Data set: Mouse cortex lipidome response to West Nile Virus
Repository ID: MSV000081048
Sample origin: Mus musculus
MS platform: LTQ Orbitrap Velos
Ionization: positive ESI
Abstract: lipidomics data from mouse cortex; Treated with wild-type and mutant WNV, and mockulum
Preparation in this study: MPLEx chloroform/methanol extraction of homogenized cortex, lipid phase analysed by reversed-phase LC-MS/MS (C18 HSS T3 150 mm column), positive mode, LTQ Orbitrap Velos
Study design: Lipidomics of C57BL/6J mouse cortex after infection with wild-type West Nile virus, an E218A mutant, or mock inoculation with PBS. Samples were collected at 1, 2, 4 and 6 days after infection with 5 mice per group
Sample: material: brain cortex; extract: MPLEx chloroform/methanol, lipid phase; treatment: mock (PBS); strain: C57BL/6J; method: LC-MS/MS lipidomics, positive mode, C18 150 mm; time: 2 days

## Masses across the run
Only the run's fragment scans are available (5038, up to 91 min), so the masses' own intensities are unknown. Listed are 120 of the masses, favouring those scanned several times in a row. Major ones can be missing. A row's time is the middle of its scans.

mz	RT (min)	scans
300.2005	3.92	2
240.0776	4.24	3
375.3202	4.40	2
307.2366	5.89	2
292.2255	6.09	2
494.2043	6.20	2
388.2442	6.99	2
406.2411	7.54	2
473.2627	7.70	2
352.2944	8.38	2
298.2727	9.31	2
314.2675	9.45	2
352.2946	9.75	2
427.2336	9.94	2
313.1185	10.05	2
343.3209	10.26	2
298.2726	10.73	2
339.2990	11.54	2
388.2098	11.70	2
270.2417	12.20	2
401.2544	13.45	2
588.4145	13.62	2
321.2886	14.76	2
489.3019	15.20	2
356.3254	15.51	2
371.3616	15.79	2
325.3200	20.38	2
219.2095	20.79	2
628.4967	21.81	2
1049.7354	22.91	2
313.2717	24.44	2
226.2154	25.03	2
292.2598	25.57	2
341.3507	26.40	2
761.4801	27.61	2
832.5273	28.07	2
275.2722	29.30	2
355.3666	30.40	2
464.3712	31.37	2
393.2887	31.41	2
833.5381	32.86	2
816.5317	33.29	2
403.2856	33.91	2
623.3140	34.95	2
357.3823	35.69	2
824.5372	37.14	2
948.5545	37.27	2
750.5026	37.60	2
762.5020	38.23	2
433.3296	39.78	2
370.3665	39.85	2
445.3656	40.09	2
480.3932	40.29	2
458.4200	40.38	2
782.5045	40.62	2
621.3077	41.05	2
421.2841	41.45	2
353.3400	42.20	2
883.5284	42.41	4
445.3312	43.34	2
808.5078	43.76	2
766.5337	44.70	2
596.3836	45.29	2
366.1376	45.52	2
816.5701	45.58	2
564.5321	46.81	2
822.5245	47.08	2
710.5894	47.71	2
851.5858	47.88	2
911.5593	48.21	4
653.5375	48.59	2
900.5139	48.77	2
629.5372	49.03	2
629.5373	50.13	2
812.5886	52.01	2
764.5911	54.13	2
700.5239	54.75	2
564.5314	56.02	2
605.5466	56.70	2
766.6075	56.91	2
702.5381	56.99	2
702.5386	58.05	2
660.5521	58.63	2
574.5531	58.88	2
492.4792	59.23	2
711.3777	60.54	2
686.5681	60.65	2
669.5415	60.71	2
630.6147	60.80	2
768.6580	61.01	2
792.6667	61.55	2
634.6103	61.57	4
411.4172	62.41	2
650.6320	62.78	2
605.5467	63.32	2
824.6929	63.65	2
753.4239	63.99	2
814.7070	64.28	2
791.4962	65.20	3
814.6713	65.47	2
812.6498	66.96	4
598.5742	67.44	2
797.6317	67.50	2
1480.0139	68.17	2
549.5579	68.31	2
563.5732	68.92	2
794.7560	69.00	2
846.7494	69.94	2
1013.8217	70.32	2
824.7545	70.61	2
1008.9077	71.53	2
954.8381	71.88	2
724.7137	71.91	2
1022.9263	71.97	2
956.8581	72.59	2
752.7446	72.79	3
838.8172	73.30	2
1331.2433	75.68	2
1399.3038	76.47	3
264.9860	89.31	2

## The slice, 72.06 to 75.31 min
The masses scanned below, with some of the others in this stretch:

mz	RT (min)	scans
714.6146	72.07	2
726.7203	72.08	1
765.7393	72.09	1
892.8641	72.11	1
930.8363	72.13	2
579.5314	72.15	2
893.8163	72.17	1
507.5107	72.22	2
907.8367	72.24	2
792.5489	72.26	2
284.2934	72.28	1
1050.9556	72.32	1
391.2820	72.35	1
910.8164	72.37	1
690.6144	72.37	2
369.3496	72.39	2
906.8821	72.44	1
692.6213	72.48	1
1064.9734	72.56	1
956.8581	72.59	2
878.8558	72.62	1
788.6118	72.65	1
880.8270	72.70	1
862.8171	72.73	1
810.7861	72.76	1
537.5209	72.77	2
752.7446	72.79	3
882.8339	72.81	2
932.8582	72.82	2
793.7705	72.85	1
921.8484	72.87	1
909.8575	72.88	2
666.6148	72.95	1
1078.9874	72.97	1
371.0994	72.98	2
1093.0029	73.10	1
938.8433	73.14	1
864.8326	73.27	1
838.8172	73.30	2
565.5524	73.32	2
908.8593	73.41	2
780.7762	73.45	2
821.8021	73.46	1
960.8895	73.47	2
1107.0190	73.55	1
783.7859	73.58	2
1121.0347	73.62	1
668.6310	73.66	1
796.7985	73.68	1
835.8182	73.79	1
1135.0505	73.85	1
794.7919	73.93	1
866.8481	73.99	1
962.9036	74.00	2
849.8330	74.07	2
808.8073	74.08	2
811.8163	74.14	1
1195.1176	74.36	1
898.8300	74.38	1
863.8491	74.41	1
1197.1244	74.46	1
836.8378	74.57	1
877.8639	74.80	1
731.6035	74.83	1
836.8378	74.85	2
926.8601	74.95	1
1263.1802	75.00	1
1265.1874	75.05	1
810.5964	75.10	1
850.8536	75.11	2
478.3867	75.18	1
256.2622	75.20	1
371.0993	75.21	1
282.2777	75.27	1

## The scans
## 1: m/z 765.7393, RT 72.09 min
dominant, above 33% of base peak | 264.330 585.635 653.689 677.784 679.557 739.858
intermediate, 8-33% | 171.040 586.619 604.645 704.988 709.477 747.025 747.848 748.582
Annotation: Ion formula probably C48H97N2O4+. Another ion of the same compound would help confirm this.

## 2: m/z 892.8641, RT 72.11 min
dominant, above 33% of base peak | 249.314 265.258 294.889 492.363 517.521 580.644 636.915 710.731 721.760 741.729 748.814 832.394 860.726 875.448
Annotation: Ion formula probably C57H114NO5+.

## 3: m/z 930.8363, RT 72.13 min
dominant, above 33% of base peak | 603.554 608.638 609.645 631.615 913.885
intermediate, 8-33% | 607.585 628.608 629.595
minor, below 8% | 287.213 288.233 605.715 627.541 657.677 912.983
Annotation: Ion formula probably C59H110NO6+. The selected precursor is its M+2 isotope peak.

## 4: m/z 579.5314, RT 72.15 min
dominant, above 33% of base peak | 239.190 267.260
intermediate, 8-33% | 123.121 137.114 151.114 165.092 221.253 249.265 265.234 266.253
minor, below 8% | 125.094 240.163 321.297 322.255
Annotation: The ion is C37H71O4+. A better scan would help confirm this.

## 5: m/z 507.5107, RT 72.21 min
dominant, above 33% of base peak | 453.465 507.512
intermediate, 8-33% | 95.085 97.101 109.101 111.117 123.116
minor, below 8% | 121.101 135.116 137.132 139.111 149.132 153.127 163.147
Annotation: Ion formula probably C34H67O2+. (p = 0.52).
Peak formulas, by exact mass: 507.512: C34H67O2+ (precursor); 453.465: C30H61O2+ (loss of C4H6); 163.147: C12H19+; 153.127: C10H17O+; 149.132: C11H17+; 139.111: C9H15O+; 137.132: C10H17+; 135.116: C10H15+; 123.116: C9H15+; 121.101: C9H13+; 111.117: C8H15+; 109.101: C8H13+; 97.101: C7H13+; 95.085: C7H11+

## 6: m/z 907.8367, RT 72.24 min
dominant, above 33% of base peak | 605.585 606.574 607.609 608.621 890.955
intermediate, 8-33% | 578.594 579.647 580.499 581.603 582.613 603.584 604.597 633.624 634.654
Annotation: Ion formula probably C56H111N2O6+. Another ion of the same compound would help confirm this.

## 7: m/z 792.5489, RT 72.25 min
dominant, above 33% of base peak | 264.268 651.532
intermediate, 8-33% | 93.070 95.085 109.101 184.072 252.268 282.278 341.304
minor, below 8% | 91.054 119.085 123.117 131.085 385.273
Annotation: The ion is C45H79NO8P+. (p = 1.00). Class: Glycerophospholipids.
Peak formulas, by exact mass: 385.273: C25H37O3+; 341.304: C21H41O3+; 282.278: C18H36NO+; 264.268: C18H34N+; 252.268: C17H34N+; 184.072: C5H15NO4P+; 131.085: C10H11+; 123.117: C9H15+; 119.085: C9H11+; 109.101: C8H13+; 95.085: C7H11+; 93.070: C7H9+; 91.054: C7H7+

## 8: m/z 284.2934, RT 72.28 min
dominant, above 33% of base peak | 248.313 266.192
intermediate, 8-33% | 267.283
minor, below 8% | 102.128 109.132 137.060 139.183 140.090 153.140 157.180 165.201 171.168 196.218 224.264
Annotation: The ion is C18H38NO+. Much of the strong signal is not assigned to this ion.

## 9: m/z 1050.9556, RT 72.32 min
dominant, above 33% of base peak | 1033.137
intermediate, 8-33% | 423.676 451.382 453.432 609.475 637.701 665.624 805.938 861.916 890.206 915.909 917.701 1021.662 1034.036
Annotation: Ion formula probably C65H128NO8+. A better scan would help confirm this.

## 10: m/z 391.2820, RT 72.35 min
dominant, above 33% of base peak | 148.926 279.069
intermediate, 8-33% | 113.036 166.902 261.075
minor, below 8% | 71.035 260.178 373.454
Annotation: Ion formula probably C24H39O4+. A better scan would help confirm this. Much of the strong signal is not assigned to this ion.

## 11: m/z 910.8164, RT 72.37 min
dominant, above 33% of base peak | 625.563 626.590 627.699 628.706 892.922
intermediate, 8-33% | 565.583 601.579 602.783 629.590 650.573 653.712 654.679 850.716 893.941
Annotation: Ion formula probably C59H108NO5+. A better scan would help confirm this.

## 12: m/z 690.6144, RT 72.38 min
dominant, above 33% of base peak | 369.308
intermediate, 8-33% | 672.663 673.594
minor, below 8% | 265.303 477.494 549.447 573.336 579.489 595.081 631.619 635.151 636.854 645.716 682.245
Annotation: Ion formula probably C47H80NO2+.

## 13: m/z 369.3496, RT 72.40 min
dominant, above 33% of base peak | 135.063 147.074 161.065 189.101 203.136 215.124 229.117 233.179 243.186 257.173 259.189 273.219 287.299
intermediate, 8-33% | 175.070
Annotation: The ion is C27H45+. A better scan would help confirm this. Much of the strong signal is not assigned to this ion.

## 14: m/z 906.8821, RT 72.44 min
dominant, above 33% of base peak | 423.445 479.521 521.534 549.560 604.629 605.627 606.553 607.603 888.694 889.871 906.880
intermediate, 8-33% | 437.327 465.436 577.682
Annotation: Ion formula probably C58H116NO5+. A better scan would help confirm this.

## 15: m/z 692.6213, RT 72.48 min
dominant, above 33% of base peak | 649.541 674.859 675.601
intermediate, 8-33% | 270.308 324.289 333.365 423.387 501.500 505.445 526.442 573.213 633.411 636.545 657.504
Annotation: Ion formula probably C47H80NO2+. The selected precursor is its M+2 isotope peak.

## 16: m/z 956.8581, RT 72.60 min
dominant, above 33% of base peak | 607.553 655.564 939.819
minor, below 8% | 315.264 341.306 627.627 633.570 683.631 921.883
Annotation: The ion is C61H114NO6+. (p = 1.00). Class: Glycerolipids.
Peak formulas, by exact mass: 655.564: C43H75O4+; 341.306: C21H41O3+

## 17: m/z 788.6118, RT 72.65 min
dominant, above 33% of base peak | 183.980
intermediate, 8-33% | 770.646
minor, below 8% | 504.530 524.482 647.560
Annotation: Ion formula probably C44H87NO8P+.

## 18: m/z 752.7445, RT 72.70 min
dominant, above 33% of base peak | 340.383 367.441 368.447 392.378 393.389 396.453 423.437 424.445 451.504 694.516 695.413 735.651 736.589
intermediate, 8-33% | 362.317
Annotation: Ion formula probably C48H98NO4+. A better scan would help confirm this. Much of the strong signal is not assigned to this ion.

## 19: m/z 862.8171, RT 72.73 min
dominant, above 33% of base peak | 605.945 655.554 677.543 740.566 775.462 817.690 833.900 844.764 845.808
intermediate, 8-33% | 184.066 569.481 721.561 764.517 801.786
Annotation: Ion formula probably C55H108NO5+. A better scan would help confirm this. Much of the strong signal is not assigned to this ion.

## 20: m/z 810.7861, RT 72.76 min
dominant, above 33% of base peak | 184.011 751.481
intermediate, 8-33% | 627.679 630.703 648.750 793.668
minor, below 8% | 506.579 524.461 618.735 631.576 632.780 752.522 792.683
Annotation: Ion formula probably C51H104NO5+. A better scan would help confirm this. Much of the strong signal is not assigned to this ion.

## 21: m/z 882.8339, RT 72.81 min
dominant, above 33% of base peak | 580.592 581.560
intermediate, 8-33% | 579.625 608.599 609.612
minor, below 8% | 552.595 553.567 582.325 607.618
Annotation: Ion formula probably C55H110NO6+. The selected precursor is its M+2 isotope peak.

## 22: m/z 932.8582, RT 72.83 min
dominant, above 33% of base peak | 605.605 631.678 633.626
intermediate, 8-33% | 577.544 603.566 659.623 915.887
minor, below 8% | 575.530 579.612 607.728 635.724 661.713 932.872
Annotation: Ion formula probably C59H114NO6+. A better scan would help confirm this.

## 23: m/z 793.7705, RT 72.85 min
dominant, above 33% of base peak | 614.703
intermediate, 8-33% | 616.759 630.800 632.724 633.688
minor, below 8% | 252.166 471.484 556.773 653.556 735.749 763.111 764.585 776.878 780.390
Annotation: Ion formula probably C50H101N2O4+. A better scan would help confirm this.

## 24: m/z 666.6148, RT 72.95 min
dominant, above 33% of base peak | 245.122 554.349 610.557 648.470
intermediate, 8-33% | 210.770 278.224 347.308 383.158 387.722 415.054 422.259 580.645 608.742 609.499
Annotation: Ion formula probably C45H80NO2+. A better scan would help confirm this.

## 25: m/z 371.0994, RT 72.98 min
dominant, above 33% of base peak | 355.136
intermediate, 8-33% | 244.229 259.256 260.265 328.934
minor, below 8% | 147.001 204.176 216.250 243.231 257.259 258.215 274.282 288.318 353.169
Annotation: Likely siloxane background ion. A better scan would help confirm this. (p = 0.93)

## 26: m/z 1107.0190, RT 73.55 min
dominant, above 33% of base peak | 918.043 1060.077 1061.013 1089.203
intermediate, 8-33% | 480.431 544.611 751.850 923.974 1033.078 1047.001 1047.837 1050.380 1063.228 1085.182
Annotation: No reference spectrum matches. No confident formula. Losses from the precursor: CH2O2 to 1061.013, C2H4O2 to 1047.001.

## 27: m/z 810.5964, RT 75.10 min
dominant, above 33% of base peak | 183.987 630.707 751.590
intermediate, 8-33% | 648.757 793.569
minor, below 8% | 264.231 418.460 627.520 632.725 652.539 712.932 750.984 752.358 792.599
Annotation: Ion formula probably C46H85NO8P+.

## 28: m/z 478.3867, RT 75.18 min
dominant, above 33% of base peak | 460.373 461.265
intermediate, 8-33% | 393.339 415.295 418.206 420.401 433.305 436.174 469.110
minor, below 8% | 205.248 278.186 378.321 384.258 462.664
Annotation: Ion formula probably C29H52NO4+.

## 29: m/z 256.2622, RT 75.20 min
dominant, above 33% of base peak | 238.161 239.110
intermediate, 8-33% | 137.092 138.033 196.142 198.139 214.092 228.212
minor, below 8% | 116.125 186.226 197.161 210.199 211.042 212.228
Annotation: Ion formula probably C16H34NO+. A better scan would help confirm this. Much of the strong signal is not assigned to this ion.

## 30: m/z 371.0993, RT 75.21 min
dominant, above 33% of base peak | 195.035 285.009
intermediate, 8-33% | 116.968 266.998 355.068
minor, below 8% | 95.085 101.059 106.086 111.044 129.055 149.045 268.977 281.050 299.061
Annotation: Likely siloxane background ion. (p = 0.95)

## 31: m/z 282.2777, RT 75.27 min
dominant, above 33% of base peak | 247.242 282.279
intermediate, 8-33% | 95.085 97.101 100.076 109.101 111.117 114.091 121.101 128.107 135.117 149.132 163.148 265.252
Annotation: A weak lead: FA 18:1 amide, C18H35NO, [M+H]+. (p = 0.53).
Peak formulas, by exact mass: 282.279: C18H36NO+ (precursor); 265.252: C18H33O+ (loss of NH3); 247.242: C18H31+ (loss of H2O + NH3); 149.132: C11H17+; 135.117: C10H15+; 128.107: C7H14NO+ (loss of C11H22); 121.101: C9H13+; 114.091: C6H12NO+ (loss of C12H24); 111.117: C8H15+ (loss of C10H21NO); 109.101: C8H13+ (loss of C10H23NO); 100.076: C5H10NO+ (loss of C13H26); 97.101: C7H13+ (loss of C11H23NO); 95.085: C7H11+ (loss of C11H25NO)

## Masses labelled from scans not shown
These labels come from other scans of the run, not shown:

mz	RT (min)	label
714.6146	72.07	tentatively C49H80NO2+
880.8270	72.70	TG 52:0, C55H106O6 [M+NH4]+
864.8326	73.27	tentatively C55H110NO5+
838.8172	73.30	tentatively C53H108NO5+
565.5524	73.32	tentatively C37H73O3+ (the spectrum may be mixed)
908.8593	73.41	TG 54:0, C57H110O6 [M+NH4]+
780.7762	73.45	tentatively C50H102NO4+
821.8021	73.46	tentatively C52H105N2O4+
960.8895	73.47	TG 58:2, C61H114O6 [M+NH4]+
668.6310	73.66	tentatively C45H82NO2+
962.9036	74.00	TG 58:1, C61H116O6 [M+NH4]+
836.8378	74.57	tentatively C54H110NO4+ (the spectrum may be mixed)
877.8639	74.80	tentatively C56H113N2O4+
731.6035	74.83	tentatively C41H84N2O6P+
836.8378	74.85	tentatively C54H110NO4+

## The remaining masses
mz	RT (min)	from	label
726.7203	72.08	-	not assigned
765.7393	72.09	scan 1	tentatively C48H97N2O4+
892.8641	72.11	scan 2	tentatively C57H114NO5+
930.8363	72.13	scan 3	perhaps an isotope peak of C59H110NO6+
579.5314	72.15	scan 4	probably C37H71O4+
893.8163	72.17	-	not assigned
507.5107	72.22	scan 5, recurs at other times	tentatively C34H67O2+ (perhaps background, or a peak's tail)
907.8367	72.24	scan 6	tentatively C56H111N2O6+
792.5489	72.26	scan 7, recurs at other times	C45H79NO8P+ (perhaps background, or a peak's tail)
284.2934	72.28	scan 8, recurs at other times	probably C18H38NO+ (the spectrum may be mixed) (perhaps background, or a peak's tail)
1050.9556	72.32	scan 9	tentatively C65H128NO8+
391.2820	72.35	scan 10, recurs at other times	tentatively C24H39O4+ (the spectrum may be mixed) (perhaps background, or a peak's tail)
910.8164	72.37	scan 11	tentatively C59H108NO5+
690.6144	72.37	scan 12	tentatively C47H80NO2+
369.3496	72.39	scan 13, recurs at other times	probably C27H45+ (the spectrum may be mixed) (perhaps background, or a peak's tail)
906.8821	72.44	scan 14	tentatively C58H116NO5+
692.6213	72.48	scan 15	perhaps an isotope peak of C47H80NO2+
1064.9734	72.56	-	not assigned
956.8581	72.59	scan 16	C61H114NO6+
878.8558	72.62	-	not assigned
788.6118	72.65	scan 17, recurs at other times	tentatively C44H87NO8P+ (perhaps background, or a peak's tail)
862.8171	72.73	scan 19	tentatively C55H108NO5+ (the spectrum may be mixed)
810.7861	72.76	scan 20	tentatively C51H104NO5+ (the spectrum may be mixed)
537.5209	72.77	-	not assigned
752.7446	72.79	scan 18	tentatively C48H98NO4+ (the spectrum may be mixed)
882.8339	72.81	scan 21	perhaps an isotope peak of C55H110NO6+
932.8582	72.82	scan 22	tentatively C59H114NO6+
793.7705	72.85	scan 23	tentatively C50H101N2O4+
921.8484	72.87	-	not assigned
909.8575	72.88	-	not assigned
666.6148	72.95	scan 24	tentatively C45H80NO2+
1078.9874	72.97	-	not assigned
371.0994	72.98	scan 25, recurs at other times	probably a siloxane background ion (perhaps background, or a peak's tail)
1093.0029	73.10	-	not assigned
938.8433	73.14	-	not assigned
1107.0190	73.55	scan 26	not assigned
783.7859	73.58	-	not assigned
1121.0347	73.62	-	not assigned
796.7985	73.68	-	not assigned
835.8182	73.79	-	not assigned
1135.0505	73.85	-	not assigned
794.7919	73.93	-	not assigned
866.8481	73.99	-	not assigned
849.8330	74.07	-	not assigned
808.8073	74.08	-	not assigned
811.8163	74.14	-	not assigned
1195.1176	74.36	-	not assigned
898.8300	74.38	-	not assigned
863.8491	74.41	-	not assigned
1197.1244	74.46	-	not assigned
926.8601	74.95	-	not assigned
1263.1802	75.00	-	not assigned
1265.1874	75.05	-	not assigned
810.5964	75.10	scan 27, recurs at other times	tentatively C46H85NO8P+ (perhaps background, or a peak's tail)
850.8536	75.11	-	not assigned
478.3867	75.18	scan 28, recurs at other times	tentatively C29H52NO4+ (perhaps background, or a peak's tail)
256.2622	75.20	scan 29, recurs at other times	tentatively C16H34NO+ (the spectrum may be mixed) (perhaps background, or a peak's tail)
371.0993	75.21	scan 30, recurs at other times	probably a siloxane background ion (perhaps background, or a peak's tail)
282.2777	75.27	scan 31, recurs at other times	tentatively FA 18:1 amide, C18H35NO [M+H]+, usually a lab contaminant (perhaps background, or a peak's tail)